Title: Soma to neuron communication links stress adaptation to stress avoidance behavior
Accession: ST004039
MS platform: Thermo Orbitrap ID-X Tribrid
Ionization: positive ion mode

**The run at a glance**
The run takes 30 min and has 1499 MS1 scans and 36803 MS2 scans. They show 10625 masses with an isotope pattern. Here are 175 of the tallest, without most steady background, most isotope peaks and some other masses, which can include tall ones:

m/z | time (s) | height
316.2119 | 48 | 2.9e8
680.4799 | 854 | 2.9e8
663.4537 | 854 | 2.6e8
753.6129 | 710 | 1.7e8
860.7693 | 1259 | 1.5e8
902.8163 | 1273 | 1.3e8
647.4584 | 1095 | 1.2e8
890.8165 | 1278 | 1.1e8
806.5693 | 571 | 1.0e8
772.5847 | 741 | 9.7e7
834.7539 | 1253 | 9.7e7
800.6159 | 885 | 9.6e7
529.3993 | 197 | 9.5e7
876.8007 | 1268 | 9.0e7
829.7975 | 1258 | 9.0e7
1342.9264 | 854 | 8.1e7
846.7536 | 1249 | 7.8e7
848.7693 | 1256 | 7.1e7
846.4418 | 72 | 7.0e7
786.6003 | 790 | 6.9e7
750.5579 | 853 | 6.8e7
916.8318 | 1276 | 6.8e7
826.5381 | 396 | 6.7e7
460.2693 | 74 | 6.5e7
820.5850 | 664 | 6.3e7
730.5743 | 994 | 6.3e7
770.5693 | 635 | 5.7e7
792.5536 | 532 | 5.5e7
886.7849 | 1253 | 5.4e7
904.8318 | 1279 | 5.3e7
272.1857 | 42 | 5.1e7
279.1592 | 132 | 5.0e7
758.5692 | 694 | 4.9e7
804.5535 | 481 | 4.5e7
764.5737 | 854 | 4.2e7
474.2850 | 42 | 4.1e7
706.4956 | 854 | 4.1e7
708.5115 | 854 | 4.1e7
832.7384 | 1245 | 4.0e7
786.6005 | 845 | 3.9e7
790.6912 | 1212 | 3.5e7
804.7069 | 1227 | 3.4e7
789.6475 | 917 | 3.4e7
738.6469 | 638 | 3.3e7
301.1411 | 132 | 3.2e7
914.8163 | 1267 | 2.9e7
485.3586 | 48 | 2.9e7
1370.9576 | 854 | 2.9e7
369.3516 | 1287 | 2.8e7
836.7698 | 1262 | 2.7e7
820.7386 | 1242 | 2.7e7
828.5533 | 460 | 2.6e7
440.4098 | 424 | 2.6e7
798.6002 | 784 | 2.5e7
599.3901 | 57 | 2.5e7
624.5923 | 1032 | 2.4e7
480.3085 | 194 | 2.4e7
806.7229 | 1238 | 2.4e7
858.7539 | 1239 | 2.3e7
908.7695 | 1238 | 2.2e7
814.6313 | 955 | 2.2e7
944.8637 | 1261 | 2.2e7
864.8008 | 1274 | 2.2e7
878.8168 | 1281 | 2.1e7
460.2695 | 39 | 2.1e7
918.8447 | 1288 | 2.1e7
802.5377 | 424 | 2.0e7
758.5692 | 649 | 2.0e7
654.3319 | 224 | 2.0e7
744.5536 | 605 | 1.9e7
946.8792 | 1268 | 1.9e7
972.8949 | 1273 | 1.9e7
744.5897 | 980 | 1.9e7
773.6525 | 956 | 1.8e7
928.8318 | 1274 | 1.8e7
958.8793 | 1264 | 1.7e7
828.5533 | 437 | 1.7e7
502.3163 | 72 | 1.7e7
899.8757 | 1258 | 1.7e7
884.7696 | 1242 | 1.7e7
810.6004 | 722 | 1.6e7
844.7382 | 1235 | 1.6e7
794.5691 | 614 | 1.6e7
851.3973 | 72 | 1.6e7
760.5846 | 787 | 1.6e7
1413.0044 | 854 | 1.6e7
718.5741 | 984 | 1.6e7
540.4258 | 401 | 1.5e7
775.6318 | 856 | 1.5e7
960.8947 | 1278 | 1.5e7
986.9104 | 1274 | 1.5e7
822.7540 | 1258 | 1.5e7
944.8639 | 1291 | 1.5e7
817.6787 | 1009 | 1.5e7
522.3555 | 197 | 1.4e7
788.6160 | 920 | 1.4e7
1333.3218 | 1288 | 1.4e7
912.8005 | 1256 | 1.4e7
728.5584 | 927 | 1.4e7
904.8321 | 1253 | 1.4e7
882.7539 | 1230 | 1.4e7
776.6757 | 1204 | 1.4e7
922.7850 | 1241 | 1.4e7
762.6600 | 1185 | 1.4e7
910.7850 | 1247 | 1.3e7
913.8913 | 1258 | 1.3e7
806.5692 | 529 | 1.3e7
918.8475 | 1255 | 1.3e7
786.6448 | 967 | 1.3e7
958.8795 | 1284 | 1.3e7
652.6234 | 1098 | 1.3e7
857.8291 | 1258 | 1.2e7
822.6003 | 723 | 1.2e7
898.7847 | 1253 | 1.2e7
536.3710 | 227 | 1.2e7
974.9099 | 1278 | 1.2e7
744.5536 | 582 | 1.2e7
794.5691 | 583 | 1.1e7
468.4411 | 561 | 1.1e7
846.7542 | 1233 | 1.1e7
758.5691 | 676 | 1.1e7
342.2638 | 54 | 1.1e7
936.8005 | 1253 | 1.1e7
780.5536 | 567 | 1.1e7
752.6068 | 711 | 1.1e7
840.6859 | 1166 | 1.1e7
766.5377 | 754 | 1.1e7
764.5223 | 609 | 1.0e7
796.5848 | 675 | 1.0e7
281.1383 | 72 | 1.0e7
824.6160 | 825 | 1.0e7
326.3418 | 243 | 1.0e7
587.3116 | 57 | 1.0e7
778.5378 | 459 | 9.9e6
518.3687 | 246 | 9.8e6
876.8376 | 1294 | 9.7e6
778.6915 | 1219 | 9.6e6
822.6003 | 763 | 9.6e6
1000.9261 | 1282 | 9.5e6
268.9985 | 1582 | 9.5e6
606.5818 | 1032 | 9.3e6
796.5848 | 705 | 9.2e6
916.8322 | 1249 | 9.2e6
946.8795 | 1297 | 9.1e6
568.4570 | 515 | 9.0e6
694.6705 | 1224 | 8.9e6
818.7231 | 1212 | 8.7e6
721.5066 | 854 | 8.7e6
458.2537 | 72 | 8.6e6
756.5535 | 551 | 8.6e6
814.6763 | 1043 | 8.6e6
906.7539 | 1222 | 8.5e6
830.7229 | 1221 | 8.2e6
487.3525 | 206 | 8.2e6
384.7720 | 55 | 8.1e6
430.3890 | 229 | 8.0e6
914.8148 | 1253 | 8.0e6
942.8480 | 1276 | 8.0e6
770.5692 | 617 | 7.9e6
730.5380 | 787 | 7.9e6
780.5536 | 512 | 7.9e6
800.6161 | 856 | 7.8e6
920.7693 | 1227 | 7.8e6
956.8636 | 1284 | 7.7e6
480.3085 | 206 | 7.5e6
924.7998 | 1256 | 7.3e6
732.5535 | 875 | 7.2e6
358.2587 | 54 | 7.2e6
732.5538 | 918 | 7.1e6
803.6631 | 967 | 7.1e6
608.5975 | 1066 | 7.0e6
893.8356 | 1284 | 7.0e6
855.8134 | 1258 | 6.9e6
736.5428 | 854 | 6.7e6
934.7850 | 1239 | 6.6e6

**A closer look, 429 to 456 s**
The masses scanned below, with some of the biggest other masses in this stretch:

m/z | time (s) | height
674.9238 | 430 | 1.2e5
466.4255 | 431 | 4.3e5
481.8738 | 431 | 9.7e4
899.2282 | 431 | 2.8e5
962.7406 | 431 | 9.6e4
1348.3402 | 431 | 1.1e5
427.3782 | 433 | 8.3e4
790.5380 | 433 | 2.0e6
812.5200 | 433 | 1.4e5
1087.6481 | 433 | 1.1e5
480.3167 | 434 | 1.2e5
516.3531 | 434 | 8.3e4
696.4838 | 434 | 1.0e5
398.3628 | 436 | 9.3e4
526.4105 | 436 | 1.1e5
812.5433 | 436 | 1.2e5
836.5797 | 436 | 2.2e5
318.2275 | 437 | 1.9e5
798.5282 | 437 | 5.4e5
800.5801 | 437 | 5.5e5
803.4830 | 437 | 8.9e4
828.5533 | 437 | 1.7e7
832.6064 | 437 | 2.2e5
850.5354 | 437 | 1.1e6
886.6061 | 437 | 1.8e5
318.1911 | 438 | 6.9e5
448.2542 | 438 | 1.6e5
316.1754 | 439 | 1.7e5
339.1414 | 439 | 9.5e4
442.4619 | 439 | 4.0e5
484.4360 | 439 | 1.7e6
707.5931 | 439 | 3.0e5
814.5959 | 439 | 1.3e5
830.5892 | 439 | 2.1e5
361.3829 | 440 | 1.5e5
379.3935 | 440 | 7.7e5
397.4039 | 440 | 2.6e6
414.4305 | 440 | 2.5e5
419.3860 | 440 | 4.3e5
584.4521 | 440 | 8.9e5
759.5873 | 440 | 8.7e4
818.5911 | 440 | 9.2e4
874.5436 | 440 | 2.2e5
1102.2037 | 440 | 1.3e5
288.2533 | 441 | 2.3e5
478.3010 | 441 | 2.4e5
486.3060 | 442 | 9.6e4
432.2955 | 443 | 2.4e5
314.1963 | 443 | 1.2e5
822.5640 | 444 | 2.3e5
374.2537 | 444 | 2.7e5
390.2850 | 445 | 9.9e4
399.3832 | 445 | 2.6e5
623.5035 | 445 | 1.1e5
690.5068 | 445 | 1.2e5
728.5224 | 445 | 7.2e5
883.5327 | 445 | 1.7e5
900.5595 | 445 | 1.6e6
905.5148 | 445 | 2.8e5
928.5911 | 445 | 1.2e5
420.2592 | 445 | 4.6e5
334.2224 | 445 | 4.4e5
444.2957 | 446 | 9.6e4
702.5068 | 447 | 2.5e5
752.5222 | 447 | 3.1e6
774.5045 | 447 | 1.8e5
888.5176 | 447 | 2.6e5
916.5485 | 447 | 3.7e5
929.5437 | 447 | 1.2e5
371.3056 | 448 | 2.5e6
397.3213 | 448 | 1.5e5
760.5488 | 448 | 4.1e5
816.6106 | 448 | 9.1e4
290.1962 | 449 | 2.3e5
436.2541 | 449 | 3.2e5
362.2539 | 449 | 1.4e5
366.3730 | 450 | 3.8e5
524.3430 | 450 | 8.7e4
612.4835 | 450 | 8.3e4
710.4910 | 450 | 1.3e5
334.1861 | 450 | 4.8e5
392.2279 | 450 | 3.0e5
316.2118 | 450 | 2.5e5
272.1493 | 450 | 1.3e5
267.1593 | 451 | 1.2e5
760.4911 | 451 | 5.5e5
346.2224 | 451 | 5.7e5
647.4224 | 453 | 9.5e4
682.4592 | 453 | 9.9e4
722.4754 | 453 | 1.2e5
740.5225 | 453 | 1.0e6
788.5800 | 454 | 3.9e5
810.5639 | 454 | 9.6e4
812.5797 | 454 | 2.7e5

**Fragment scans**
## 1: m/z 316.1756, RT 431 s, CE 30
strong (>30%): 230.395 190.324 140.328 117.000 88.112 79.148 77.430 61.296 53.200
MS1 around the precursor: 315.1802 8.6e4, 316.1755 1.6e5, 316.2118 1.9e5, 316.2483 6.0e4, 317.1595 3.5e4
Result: Best ion formula, uncertain: C15H26NO6+. A better scan would help confirm this. Some main peaks are unassigned, so the spectrum may be mixed. The spectrum may be mixed.

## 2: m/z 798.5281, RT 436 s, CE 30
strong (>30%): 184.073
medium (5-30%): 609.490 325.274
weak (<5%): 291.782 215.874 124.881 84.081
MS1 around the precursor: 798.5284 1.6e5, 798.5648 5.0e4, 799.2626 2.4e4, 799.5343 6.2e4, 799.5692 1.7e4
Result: Ion formula C43H77NO10P+; adduct and structure open. Likely class: Glycerophospholipids.
Annotated peaks: 184.073 = C5H15NO4P+

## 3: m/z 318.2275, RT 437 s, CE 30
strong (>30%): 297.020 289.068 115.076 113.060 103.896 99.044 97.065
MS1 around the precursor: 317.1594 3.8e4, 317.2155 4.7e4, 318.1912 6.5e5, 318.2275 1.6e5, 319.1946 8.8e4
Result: Best ion formula, uncertain: C16H32NO5+. The spectrum may be mixed.
Annotated peaks: 115.076 = C6H11O2+; 113.060 = C6H9O2+; 99.044 = C5H7O2+; 97.065 = C6H9O+

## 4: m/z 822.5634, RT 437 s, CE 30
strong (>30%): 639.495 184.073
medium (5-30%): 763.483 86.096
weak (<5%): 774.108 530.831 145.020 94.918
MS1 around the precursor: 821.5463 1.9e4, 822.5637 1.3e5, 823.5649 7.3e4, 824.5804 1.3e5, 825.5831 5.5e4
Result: Best ion formula, uncertain: C44H82NNaO9P+. Likely class: Glycerophospholipids. This ion alone may not settle the call.
Annotated peaks: 86.096 = C5H12N+

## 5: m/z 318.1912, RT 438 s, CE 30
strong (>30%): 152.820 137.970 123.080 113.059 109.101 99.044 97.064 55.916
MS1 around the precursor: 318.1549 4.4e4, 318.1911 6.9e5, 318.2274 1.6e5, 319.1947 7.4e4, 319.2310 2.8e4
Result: Ion formula C15H28NO6+; adduct and structure open. A better scan would help confirm this.
Annotated peaks: 123.080 = C8H11O+ loss of C7H17NO5; 113.059 = C6H9O2+; 109.101 = C8H13+; 99.044 = C5H7O2+; 97.064 = C6H9O+

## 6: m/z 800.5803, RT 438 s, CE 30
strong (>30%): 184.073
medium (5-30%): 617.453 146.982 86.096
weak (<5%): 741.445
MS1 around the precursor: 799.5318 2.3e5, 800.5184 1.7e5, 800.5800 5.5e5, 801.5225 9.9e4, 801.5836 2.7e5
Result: C44H83NO9P+; most likely C44H82NO9P as [M+H]+. No structure assigned. Likely class: Glycerophospholipids.
Annotated peaks: 617.453 = C34H66O7P+ loss of C10H17NO2; 184.073 = C5H15NO4P+; 86.096 = C5H12N+

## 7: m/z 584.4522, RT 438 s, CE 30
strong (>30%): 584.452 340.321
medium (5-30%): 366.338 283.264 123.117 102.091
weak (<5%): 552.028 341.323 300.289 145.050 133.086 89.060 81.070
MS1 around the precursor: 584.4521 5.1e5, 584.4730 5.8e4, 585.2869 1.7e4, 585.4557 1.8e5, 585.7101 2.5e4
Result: Ion formula C33H62NO7+; adduct and structure open. Likely class: Fatty Acyls.
Annotated peaks: 584.452 = C33H62NO7+ (precursor); 340.321 = C21H42NO2+; 145.050 = C6H9O4+; 123.117 = C9H15+; 102.091 = C5H12NO+

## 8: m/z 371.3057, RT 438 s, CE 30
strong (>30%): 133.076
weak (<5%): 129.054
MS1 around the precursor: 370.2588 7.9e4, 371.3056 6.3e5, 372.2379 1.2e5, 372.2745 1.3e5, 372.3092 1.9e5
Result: C24H39N2O+; most likely C24H38N2O as [M+H]+. No structure assigned.
Annotated peaks: 133.076 = C8H9N2+

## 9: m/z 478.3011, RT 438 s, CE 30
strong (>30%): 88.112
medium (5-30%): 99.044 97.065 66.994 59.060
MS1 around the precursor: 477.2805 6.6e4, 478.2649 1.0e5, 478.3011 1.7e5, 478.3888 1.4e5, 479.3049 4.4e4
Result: Small ions: 99.044 C5H7O2+, 97.065 C6H9O+, 88.112 C5H14N+, 59.060 C2H7N2+. Formula: undetermined. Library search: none. The spectrum may be mixed.

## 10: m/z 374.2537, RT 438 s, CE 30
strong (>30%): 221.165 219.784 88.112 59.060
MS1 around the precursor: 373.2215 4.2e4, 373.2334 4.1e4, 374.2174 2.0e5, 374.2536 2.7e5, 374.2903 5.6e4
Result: Best ion formula, uncertain: C19H36NO6+. A better scan would help confirm this. Some main peaks are unassigned, so the spectrum may be mixed. The spectrum may be mixed.

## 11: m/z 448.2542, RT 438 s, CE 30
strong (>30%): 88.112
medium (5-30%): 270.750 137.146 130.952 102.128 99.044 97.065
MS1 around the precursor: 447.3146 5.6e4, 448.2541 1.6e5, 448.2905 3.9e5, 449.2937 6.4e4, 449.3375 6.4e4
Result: Small ions: 102.128 C6H16N+, 99.044 C5H7O2+, 97.065 C6H9O+, 88.112 C5H14N+. Formula: undetermined. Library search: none. The spectrum may be mixed.

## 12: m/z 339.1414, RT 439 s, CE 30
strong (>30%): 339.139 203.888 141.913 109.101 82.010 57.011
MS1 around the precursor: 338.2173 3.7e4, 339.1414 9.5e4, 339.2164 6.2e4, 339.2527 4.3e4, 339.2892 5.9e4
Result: Best ion formula, uncertain: C15H24NaO7+. This ion alone may not settle the call. Some main peaks are unassigned, so the spectrum may be mixed. The spectrum may be mixed.

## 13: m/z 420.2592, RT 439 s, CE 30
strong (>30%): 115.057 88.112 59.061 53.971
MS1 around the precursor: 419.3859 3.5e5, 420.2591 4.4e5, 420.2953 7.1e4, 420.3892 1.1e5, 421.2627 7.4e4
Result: Best ion formula, uncertain: C20H38NO8+. A better scan would help confirm this.

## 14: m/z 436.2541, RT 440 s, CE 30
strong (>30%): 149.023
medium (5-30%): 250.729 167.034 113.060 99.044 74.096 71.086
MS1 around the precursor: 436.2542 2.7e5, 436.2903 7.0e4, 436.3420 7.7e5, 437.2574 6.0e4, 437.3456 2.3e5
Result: Small ions: 99.044 C5H7O2+, 74.096 C4H12N+, 71.086 C5H11+. Formula: undetermined. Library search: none. The spectrum may be mixed.

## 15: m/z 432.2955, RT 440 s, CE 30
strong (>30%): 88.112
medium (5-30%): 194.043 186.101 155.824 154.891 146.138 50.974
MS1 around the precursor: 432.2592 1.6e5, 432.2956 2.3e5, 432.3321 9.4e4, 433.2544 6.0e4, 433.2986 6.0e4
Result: Best ion formula, uncertain: C22H42NO7+. A better scan would help confirm this. The spectrum may be mixed.

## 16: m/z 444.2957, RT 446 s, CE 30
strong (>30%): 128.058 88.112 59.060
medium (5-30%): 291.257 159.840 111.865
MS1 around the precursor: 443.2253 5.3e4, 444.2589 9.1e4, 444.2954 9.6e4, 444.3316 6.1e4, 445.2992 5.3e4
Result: Small ions: 88.112 C5H14N+, 59.060 C2H7N2+. Formula: undetermined. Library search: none. The spectrum may be mixed.

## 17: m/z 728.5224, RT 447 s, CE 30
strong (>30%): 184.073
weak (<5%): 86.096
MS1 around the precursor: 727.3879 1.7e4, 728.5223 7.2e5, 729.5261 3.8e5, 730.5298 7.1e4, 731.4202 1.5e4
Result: [M+H]+ of PC 32:3, C40H74NO8P.
Annotated peaks: 184.073 = C5H15NO4P+

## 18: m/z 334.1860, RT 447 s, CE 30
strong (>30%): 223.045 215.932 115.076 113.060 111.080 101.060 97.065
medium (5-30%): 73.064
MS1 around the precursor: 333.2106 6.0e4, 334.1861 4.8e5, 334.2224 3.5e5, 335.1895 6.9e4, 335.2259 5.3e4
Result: Ion formula C15H28NO7+; adduct and structure open.
Annotated peaks: 115.076 = C6H11O2+; 113.060 = C6H9O2+; 111.080 = C7H11O+; 101.060 = C5H9O2+; 97.065 = C6H9O+; 73.064 = C4H9O+

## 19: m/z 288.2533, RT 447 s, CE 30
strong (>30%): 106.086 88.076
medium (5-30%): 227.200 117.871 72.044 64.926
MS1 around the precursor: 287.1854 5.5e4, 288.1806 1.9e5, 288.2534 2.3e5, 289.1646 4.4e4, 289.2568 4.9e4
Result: Lauryl diethanolamide, CCCCCCCCCCCC(=O)N(CCO)CCO or a close isomer (C16H33NO3, [M+H]+). Likely class: Fatty Acyls.
Structure candidates for C16H33NO3 [M+H]+, most likely first: 0.16 Lauryl diethanolamide, CCCCCCCCCCCC(=O)N(CCO)CCO; 0.84 none of these
Annotated peaks: 227.200 = C14H27O2+ loss of C2H7NO; 106.086 = C4H12NO2+ loss of C12H22O; 88.076 = C4H10NO+; 72.044 = C3H6NO+

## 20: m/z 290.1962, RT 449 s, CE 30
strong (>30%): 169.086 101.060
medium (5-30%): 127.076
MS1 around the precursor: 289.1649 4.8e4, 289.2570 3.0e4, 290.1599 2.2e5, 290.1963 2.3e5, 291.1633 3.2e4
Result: Best ion formula, uncertain: C14H28NO5+. A better scan would help confirm this. Some main peaks are unassigned, so the spectrum may be mixed. The spectrum may be mixed.

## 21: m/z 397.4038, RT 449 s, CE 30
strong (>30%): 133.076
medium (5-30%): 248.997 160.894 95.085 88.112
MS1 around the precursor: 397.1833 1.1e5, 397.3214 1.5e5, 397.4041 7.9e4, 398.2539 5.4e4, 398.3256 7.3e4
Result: Best ion formula, uncertain: C26H53O2+. Some main peaks are unassigned, so the spectrum may be mixed. The spectrum may be mixed.

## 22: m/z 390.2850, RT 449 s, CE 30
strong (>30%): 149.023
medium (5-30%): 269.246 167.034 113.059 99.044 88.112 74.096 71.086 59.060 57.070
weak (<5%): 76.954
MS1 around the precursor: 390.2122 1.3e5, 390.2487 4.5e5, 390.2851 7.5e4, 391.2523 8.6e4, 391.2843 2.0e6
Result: Small ions: 113.059 C6H9O2+, 99.044 C5H7O2+, 88.112 C5H14N+, 74.096 C4H12N+, 71.086 C5H11+, 59.060 C2H7N2+, 57.070 C4H9+. Formula: undetermined. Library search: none. The spectrum may be mixed.

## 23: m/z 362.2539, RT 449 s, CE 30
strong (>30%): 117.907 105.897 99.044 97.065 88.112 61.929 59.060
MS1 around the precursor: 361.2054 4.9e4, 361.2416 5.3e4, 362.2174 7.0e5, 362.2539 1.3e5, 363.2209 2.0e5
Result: Ion formula C18H36NO6+; adduct and structure open. A better scan would help confirm this. The spectrum may be mixed.
Annotated peaks: 99.044 = C5H7O2+; 97.065 = C6H9O+; 88.112 = C5H14N+

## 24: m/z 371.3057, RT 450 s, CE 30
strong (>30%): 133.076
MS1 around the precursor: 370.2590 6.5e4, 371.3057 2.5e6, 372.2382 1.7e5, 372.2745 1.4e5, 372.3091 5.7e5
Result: C24H39N2O+; most likely C24H38N2O as [M+H]+. No structure assigned.
Annotated peaks: 133.076 = C8H9N2+

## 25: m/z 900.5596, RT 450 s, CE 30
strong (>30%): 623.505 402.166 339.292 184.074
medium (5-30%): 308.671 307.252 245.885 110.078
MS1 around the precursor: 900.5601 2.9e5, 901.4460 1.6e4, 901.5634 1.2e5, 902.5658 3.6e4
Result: Best ion formula, uncertain: C47H83NO13P+.
Annotated peaks: 623.505 = C44H65NO+•; 402.166 = C18H29NO7P+; 339.292 = C24H37N+•; 184.074 = C5H15NO4P+

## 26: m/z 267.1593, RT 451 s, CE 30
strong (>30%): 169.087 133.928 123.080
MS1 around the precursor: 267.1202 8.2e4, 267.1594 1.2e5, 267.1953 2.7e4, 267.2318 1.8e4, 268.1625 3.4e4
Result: Ion formula C15H23O4+; adduct and structure open. A better scan would help confirm this. The spectrum may be mixed.
Annotated peaks: 169.087 = C9H13O3+ loss of C6H10O; 123.080 = C8H11O+ loss of C7H12O3

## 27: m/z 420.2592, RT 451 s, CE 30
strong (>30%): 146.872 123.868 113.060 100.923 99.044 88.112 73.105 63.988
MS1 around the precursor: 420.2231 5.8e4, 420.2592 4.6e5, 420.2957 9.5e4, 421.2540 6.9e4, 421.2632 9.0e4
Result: Best ion formula, uncertain: C20H38NO8+. A better scan would help confirm this. Some main peaks are unassigned, so the spectrum may be mixed.

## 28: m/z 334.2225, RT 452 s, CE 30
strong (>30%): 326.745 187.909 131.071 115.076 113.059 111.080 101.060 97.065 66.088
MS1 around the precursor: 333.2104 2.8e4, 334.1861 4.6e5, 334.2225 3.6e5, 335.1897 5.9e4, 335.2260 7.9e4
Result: C16H32NO6+; most likely C16H28O6 as [M+NH4]+. No structure assigned. The spectrum may be mixed.
Annotated peaks: 115.076 = C6H11O2+; 113.059 = C6H9O2+; 111.080 = C7H11O+; 101.060 = C5H9O2+; 97.065 = C6H9O+

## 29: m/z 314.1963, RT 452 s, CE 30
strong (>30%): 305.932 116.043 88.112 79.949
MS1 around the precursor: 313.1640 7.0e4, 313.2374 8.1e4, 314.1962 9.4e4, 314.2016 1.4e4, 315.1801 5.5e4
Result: Best ion formula, uncertain: C16H28NO5+. This ion alone may not settle the call. Some main peaks are unassigned, so the spectrum may be mixed. The spectrum may be mixed.

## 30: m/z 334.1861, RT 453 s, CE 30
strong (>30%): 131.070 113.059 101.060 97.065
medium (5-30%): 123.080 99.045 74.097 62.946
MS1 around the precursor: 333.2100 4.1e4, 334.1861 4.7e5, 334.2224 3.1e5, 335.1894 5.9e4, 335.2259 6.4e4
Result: Ion formula C15H28NO7+; adduct and structure open.
Annotated peaks: 131.070 = C6H11O3+; 123.080 = C8H11O+; 113.059 = C6H9O2+; 101.060 = C5H9O2+; 99.045 = C5H7O2+; 97.065 = C6H9O+

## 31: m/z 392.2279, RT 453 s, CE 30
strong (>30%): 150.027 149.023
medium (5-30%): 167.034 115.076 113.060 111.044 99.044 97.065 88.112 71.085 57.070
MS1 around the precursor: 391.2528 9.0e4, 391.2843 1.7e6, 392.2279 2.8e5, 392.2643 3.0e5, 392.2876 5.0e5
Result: Best ion formula, uncertain: C18H34NO8+. This spectrum alone may not be enough to confirm it. The spectrum may be mixed.
Annotated peaks: 167.034 = C8H7O4+; 149.023 = C8H5O3+; 115.076 = C6H11O2+; 113.060 = C6H9O2+; 111.044 = C6H7O2+; 99.044 = C5H7O2+; 97.065 = C6H9O+; 71.085 = C5H11+; 57.070 = C4H9+

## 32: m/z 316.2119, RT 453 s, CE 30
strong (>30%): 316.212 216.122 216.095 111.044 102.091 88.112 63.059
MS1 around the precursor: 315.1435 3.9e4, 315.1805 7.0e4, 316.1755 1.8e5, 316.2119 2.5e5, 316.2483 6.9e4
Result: Best ion formula, uncertain: C16H30NO5+.
Annotated peaks: 316.212 = C16H30NO5+ (precursor); 216.122 = C10H18NO4+ loss of C6H12O; 111.044 = C6H7O2+; 102.091 = C5H12NO+; 88.112 = C5H14N+

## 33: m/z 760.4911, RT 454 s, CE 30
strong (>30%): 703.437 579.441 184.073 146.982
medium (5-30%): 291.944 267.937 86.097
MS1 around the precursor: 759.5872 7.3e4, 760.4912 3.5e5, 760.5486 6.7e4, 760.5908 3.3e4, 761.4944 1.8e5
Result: Ion formula C43H71NO8P+; adduct and structure open. Likely class: Glycerophospholipids. A better scan would help confirm this.
Annotated peaks: 579.441 = C38H59O4+ loss of C5H12NO4P; 184.073 = C5H15NO4P+; 86.097 = C5H12N+

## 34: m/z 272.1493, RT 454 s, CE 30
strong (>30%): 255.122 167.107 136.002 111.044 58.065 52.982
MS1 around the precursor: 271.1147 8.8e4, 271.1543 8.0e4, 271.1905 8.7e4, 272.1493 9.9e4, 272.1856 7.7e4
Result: Best ion formula, uncertain: C13H22NO5+.
Annotated peaks: 255.122 = C13H19O5+ loss of NH3; 167.107 = C10H15O2+ loss of C3H7NO3; 111.044 = C6H7O2+ loss of C7H15NO3

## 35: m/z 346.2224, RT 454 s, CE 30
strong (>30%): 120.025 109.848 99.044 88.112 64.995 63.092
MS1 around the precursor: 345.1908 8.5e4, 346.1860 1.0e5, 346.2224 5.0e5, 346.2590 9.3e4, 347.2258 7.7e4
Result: Best ion formula, uncertain: C17H32NO6+. A better scan would help confirm this. Some main peaks are unassigned, so the spectrum may be mixed.

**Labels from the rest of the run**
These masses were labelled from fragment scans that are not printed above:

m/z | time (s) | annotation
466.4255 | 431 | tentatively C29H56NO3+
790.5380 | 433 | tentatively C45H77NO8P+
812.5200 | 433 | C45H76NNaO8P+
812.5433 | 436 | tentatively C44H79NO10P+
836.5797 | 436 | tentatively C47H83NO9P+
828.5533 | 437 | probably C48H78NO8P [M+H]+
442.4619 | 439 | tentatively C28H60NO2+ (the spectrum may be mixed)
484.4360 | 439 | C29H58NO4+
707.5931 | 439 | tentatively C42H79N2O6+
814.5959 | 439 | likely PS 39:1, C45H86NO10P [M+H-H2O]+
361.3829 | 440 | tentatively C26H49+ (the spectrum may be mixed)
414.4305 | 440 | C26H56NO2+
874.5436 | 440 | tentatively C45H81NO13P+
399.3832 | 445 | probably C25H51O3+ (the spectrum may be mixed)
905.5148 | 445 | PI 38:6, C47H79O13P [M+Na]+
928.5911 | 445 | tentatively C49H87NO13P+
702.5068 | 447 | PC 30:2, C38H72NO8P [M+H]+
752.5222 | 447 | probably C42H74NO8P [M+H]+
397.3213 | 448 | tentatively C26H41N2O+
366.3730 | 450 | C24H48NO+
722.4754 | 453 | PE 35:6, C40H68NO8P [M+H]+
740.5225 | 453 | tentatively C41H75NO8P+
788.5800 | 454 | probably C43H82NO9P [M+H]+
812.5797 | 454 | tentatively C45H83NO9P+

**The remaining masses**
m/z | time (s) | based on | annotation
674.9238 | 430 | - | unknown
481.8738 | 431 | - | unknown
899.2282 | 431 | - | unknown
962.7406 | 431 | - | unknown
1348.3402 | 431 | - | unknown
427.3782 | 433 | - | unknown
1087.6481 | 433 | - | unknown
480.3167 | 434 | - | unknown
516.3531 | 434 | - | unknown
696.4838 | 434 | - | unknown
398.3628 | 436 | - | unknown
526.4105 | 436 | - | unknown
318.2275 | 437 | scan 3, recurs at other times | tentatively C16H32NO5+ (the spectrum may be mixed) (perhaps background, or a peak's tail)
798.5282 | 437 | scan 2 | C43H77NO10P+
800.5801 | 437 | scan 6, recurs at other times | probably C44H82NO9P [M+H]+ (perhaps background, or a peak's tail)
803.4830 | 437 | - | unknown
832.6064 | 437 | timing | probably [M+H]+ of the molecule that gives 814.5959 (likely PS 39:1)
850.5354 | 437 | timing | probably [M+Na]+ of the molecule that gives 828.5533 (C48H78NO8P)
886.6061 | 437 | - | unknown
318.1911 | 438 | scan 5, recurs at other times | probably C15H28NO6+ (perhaps background, or a peak's tail)
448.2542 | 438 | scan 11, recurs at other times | unknown (perhaps background, or a peak's tail)
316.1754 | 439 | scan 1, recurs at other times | tentatively C15H26NO6+ (the spectrum may be mixed) (perhaps background, or a peak's tail)
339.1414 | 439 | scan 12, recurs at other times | tentatively C15H24NaO7+ (the spectrum may be mixed) (perhaps background, or a peak's tail)
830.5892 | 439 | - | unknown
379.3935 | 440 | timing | probably [M+H-H2O]+ of the molecule that gives 397.4039 (tentatively C26H52O2)
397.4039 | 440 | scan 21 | tentatively C26H53O2+ (the spectrum may be mixed), which with 419.3860 and 379.3935 fits [M+H]+ of C26H52O2
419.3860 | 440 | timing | probably [M+Na]+ of the molecule that gives 397.4039 (tentatively C26H52O2)
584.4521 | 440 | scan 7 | C33H62NO7+
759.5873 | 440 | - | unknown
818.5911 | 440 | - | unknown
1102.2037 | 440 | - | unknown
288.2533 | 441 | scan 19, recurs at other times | Lauryl diethanolamide or an isomer, C16H33NO3 [M+H]+, usually a lab contaminant (perhaps background, or a peak's tail)
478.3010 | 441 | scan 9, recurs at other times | unknown (perhaps background, or a peak's tail)
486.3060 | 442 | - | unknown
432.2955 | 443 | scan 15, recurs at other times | tentatively C22H42NO7+ (the spectrum may be mixed) (perhaps background, or a peak's tail)
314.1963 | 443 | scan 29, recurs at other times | tentatively C16H28NO5+ (the spectrum may be mixed) (perhaps background, or a peak's tail)
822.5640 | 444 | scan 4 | tentatively C44H82NNaO9P+
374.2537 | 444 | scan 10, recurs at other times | tentatively C19H36NO6+ (the spectrum may be mixed) (perhaps background, or a peak's tail)
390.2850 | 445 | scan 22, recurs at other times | unknown (perhaps background, or a peak's tail)
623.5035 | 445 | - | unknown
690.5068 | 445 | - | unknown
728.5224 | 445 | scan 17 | PC 32:3, C40H74NO8P [M+H]+
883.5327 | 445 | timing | probably [M+H]+ of the molecule that gives 905.5148 (PI 38:6)
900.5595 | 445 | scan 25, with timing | probably [M+NH4]+ of the molecule that gives 905.5148 (PI 38:6)
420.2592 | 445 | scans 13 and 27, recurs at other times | tentatively C20H38NO8+ (perhaps background, or a peak's tail)
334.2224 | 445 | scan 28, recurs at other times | probably C16H28O6 [M+NH4]+ (the spectrum may be mixed) (perhaps background, or a peak's tail)
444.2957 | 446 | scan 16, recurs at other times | unknown (perhaps background, or a peak's tail)
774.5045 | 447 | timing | probably [M+Na]+ of the molecule that gives 752.5222 (C42H74NO8P)
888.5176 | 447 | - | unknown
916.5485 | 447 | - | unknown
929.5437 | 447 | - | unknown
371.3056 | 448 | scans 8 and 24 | probably C24H38N2O [M+H]+
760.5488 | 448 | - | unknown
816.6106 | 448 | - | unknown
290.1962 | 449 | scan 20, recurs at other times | tentatively C14H28NO5+ (the spectrum may be mixed) (perhaps background, or a peak's tail)
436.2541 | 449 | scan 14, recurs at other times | unknown (perhaps background, or a peak's tail)
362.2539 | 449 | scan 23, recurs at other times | probably C18H36NO6+ (the spectrum may be mixed) (perhaps background, or a peak's tail)
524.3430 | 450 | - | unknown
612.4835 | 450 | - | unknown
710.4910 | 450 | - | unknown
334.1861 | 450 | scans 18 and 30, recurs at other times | C15H28NO7+ (perhaps background, or a peak's tail)
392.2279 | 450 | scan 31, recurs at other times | tentatively C18H34NO8+ (the spectrum may be mixed) (perhaps background, or a peak's tail)
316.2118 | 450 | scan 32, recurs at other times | tentatively C16H30NO5+ (perhaps background, or a peak's tail)
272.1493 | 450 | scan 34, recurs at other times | tentatively C13H22NO5+ (perhaps background, or a peak's tail)
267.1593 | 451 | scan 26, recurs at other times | probably C15H23O4+ (the spectrum may be mixed) (perhaps background, or a peak's tail)
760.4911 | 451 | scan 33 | probably C43H71NO8P+
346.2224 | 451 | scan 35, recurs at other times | tentatively C17H32NO6+ (the spectrum may be mixed) (perhaps background, or a peak's tail)
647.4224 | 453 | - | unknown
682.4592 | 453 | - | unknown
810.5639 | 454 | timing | probably [M+Na]+ of the molecule that gives 788.5800 (C43H82NO9P)

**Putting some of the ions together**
- At 437 s, 2 masses probably come from one molecule, C48H78NO8P: 828.5533 [M+H]+ and 850.5354 [M+Na]+.
- At 439 s, 2 masses probably come from one molecule, likely PS 39:1 (C45H86NO10P): 814.5959 [M+H-H2O]+ and 832.6064 [M+H]+.
- At 440 s, 3 masses probably come from one molecule, C26H52O2: 397.4039 [M+H]+, 419.3860 [M+Na]+ and 379.3935 [M+H-H2O]+.
- At 445 s, 3 masses probably come from one molecule, PI 38:6 (C47H79O13P): 905.5148 [M+Na]+, 883.5327 [M+H]+ and 900.5595 [M+NH4]+.
- At 447 s, 2 masses probably come from one molecule, C42H74NO8P: 752.5222 [M+H]+ and 774.5045 [M+Na]+.
- At 454 s, 2 masses probably come from one molecule, C43H82NO9P: 788.5800 [M+H]+ and 810.5639 [M+Na]+.